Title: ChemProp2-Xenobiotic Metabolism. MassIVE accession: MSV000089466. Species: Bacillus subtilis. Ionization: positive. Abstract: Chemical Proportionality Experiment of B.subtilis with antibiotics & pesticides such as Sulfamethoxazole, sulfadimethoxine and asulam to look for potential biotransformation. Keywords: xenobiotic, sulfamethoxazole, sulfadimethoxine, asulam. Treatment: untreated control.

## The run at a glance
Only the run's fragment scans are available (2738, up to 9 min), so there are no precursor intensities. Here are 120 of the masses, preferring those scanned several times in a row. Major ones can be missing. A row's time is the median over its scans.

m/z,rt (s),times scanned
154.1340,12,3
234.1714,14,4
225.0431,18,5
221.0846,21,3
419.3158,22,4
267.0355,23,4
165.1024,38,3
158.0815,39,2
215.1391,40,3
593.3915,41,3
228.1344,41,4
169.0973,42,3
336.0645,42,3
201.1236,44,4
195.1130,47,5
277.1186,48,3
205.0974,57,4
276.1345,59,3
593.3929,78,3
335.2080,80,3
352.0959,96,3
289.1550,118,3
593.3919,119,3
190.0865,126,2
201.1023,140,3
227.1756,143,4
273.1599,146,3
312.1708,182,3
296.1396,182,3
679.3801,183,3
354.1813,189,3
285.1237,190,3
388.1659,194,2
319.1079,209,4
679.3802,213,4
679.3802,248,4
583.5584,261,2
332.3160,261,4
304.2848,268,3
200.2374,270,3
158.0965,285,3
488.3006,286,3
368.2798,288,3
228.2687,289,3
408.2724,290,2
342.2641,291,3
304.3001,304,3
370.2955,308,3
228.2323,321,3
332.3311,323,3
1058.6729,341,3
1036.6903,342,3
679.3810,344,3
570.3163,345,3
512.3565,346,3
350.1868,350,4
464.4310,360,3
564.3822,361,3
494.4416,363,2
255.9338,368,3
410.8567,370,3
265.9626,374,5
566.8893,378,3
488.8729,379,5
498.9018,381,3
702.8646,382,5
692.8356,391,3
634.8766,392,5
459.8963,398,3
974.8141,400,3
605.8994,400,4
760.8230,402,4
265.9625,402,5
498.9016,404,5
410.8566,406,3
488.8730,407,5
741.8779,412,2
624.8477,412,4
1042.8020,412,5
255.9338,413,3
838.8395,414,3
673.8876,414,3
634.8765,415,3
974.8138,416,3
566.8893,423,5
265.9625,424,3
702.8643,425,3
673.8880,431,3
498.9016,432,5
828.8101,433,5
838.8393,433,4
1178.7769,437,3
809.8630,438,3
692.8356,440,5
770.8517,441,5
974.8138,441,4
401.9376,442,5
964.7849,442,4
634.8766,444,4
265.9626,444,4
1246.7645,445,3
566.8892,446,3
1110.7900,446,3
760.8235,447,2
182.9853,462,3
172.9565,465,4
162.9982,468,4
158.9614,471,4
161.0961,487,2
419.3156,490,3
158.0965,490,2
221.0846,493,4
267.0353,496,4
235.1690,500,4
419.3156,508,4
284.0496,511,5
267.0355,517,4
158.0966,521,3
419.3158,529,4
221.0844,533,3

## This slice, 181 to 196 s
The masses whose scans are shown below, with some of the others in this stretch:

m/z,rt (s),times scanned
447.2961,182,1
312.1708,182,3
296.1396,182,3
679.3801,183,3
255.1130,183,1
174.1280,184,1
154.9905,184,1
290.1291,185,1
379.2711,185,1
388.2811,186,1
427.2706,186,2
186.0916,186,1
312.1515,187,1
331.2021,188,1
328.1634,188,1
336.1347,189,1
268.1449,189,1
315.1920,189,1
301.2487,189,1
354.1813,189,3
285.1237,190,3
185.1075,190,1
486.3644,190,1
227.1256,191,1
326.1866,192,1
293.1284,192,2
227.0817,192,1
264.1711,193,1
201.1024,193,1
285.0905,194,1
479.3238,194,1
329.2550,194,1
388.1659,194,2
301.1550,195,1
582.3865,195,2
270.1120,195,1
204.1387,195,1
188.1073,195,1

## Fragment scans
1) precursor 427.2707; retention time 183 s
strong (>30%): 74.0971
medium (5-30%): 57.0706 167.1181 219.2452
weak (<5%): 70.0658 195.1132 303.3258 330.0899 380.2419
Small ions: 167.1181 C9H15N2O+, 74.0971 C4H12N+. Candidate ion formulas, none certain: C24H35N4O3+, score 0.41. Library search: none.

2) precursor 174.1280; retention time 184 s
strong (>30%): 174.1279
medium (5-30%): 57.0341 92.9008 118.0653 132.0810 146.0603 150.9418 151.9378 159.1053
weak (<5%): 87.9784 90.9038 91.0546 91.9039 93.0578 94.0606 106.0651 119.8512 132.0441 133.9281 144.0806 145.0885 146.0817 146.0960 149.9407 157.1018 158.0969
Composition C12H16N+; not identified further. A better scan would help confirm this.

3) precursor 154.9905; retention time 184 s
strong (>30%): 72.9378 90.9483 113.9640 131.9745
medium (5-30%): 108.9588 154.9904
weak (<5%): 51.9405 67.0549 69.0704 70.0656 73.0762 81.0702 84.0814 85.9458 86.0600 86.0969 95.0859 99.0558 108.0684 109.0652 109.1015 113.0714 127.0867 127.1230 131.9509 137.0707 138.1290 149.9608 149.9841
Reads as inorganic or metal-containing ion. Estimated probability 0.80.

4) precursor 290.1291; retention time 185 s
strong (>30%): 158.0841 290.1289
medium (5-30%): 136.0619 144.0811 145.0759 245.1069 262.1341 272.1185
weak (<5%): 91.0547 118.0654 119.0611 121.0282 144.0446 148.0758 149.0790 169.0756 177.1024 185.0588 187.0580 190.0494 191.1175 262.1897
Best ion formula, uncertain: C18H16N3O+. Estimated probability 0.75.
Peaks:
  290.1289 precursor
  272.1185 C18H14N3+
  262.1341 C17H16N3+
  169.0756 C11H9N2+
  158.0841 C10H10N2+•
  148.0758 C9H10NO+
  145.0759 C9H9N2+
  144.0811 C10H10N+
  144.0446 C9H6NO+
  118.0654 C8H8N+

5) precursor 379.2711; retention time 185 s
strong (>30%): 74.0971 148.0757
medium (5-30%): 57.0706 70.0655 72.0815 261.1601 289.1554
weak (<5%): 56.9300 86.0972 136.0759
Small ions: 148.0757 C9H10NO+, 74.0971 C4H12N+, 70.0655 C4H8N+. Candidate ion formulas, none certain: C20H35N4O3+, score 0.39. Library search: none.

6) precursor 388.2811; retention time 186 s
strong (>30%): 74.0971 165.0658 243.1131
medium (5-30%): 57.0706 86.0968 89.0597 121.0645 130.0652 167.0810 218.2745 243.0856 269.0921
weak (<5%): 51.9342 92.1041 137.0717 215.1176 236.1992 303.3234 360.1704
Small ions: 165.0658 C8H9N2O2+, 130.0652 C9H8N+, 89.0597 C4H9O2+, 86.0968 C5H12N+, 74.0971 C4H12N+. No formula scored well. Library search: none.

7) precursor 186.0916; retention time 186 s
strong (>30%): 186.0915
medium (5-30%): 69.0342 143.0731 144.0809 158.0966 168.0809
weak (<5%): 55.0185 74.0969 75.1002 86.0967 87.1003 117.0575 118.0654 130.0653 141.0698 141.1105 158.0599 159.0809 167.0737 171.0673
Likely formula C12H11NO ([M+H]+, ion C12H12NO+). Estimated probability 0.86.
Peaks:
  186.0915 precursor
  168.0809 C12H10N+
  158.0966 C11H12N+
  158.0599 C10H8NO+
  144.0809 C10H10N+
  143.0731 C10H9N+•
  130.0653 C9H8N+
  69.0342 C4H5O+
  55.0185 C3H3O+
Ranked candidates for C12H11NO [M+H]+:
  N-(2-ethynylphenyl)but-2-enamide, C#Cc1ccccc1NC(=O)C=CC, p=0.05
  1-(1H-indol-3-yl)but-2-en-1-one, CC=CC(=O)c1c[nH]c2ccccc12, p=0.05
  something else, p=0.90

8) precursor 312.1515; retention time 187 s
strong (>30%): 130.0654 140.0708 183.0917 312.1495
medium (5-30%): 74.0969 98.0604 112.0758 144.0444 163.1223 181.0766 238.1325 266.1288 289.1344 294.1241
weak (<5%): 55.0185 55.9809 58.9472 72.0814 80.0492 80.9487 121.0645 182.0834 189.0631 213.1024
Small ions: 140.0708 C7H10NO2+, 130.0654 C9H8N+, 112.0758 C6H10NO+, 98.0604 C5H8NO+, 74.0969 C4H12N+. Possible markers: 130.0654 (indole methylene). No formula scored well. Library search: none.

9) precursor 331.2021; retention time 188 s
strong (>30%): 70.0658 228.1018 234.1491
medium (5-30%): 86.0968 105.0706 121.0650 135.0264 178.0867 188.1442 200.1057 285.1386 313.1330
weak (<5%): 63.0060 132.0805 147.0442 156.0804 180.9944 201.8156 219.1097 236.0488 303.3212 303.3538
Small ions: 121.0650 C8H9O+, 105.0706 C8H9+, 86.0968 C5H12N+. No formula scored well. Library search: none.

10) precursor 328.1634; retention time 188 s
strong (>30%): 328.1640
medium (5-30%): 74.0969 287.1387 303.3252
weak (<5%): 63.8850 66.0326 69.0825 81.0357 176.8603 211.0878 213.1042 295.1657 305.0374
Composition C16H23N3NaO3+; not identified further. This ion alone may not settle the call.

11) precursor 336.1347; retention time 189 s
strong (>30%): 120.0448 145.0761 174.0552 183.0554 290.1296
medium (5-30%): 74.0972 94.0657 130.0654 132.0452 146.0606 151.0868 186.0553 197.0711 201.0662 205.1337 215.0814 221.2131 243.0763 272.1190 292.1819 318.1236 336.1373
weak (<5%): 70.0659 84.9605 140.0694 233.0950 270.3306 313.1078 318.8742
Likely formula C19H17N3O3 ([M+H]+, ion C19H18N3O3+). Estimated probability 0.79.
Peaks:
  336.1373 precursor
  318.1236 C19H16N3O2+
  290.1296 C18H16N3O+
  272.1190 C18H14N3+
  243.0763 C13H11N2O3+
  215.0814 C12H11N2O2+
  201.0662 C11H9N2O2+
  197.0711 C12H9N2O+
  186.0553 C11H8NO2+
  183.0554 C11H7N2O+
  174.0552 C10H8NO2+
  151.0868 C8H11N2O+
  146.0606 C9H8NO+
  145.0761 C9H9N2+
  132.0452 C8H6NO+
  130.0654 C9H8N+
  120.0448 C7H6NO+
  94.0657 C6H8N+

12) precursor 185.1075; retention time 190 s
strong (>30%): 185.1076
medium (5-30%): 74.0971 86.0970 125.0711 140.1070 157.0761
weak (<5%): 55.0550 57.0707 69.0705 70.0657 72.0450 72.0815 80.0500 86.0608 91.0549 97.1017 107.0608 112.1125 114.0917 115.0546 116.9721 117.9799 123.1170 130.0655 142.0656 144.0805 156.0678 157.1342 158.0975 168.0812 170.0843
Likely formula C12H12N2 ([M+H]+, ion C12H13N2+).

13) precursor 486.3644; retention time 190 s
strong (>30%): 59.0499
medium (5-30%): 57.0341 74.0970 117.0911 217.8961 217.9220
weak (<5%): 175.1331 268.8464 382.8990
Best ion formula, uncertain: C23H52NO9+. Estimated probability 0.57.
Peaks:
  175.1331 C9H19O3+
  117.0911 C6H13O2+
  59.0499 C3H7O+
  57.0341 C3H5O+
Ranked candidates for C23H48O9 [M+NH4]+:
  CC(CO)OCC(C)OCC(C)OCC(C)OCC(C)OCC(C)OCC(C)OCCO (in silico), p=0.11
  CC(O)COC(C)COC(C)COC(C)COC(C)COC(C)COC(C)COCCO (in silico), p=0.03
  something else, p=0.86

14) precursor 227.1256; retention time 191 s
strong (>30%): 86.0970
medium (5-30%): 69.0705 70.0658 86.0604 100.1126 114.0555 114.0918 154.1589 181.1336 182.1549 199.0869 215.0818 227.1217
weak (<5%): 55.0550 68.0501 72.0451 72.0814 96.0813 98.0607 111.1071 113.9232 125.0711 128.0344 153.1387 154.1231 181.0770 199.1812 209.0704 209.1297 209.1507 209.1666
Small ions: 86.0970 C5H12N+, 70.0658 C4H8N+, 69.0705 C5H9+. Possible markers: 86.0970 (leucine or isoleucine immonium). No formula scored well. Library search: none.

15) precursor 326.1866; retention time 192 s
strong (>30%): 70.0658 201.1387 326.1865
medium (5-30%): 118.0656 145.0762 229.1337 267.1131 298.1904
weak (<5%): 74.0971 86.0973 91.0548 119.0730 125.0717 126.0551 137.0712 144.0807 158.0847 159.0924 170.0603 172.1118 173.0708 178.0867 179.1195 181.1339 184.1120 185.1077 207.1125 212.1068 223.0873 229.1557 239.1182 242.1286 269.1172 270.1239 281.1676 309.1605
Likely formula C19H23N3O2 ([M+H]+, ion C19H24N3O2+). Estimated probability 0.74. Likely class: Carboxylic acids and derivatives.
Peaks:
  326.1865 precursor
  267.1131 C16H15N2O2+
  229.1337 C14H17N2O+
  201.1387 C13H17N2+
  145.0762 C9H9N2+
  118.0656 C8H8N+
  70.0658 C4H8N+
Ranked candidates for C19H23N3O2 [M+H]+:
  CC(C)CC1(c2c[nH]c3ccccc23)NC(=O)C2CCCN2C1=O, p=0.13
  something else, p=0.87

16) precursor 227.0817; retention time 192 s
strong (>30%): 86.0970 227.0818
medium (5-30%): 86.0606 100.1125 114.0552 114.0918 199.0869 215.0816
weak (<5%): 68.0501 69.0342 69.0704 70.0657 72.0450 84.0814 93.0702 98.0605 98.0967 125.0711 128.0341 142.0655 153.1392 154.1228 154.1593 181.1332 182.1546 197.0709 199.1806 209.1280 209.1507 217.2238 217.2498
Best ion formula, uncertain: C13H11N2O2+.

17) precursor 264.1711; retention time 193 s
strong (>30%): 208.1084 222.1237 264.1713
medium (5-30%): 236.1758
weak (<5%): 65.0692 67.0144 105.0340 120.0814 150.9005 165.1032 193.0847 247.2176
Best ion formula, uncertain: C14H22N3O2+. Estimated probability 0.73.
Peaks:
  264.1713 precursor
  236.1758 C13H22N3O+
  222.1237 C11H16N3O2+
  208.1084 C10H14N3O2+

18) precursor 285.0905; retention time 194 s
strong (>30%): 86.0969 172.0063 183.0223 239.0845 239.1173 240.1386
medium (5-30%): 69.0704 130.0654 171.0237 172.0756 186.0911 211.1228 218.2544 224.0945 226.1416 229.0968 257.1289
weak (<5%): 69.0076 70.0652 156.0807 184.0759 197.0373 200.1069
Likely formula C12H16N2O4S ([M+H]+, ion C12H17N2O4S+). Estimated probability 0.80. Likely class: Carboxylic acids and derivatives.
Peaks:
  239.0845 C11H15N2O2S+
  186.0911 C12H12NO+
  184.0759 C12H10NO+
  183.0223 C7H7N2O2S+
  172.0756 C11H10NO+
  172.0063 C6H6NO3S+
  156.0807 C11H10N+
  130.0654 C9H8N+
  86.0969 C5H12N+
  70.0652 C4H8N+
  69.0704 C5H9+

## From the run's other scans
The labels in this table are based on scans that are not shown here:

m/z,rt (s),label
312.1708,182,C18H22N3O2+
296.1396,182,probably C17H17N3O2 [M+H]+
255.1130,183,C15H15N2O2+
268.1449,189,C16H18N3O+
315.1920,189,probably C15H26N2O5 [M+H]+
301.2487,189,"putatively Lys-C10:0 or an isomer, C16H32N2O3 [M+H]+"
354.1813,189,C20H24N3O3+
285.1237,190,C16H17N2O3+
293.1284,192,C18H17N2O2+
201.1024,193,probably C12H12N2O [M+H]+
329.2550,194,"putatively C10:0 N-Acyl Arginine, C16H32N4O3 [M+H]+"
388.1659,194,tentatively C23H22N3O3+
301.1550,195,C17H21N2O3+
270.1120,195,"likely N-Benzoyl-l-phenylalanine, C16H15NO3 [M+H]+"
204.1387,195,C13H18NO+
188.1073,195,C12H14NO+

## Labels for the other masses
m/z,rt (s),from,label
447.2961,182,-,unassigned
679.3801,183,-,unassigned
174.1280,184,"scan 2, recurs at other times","probably C12H16N+ (perhaps background, or a peak's tail)"
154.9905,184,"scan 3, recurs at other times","probably an inorganic or metal-containing ion (perhaps background, or a peak's tail)"
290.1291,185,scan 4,tentatively C18H16N3O+
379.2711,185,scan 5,unassigned
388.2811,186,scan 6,unassigned
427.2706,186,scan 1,unassigned
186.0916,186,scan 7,probably C12H11NO [M+H]+
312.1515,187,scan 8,unassigned
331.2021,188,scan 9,unassigned
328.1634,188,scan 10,probably C16H23N3NaO3+
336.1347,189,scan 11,probably C19H17N3O3 [M+H]+
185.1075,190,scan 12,probably C12H12N2 [M+H]+
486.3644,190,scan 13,tentatively C23H52NO9+
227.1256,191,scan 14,unassigned
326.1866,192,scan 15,probably C19H23N3O2 [M+H]+
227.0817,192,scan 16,tentatively C13H11N2O2+
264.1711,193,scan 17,tentatively C14H22N3O2+
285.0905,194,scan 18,probably C12H16N2O4S [M+H]+
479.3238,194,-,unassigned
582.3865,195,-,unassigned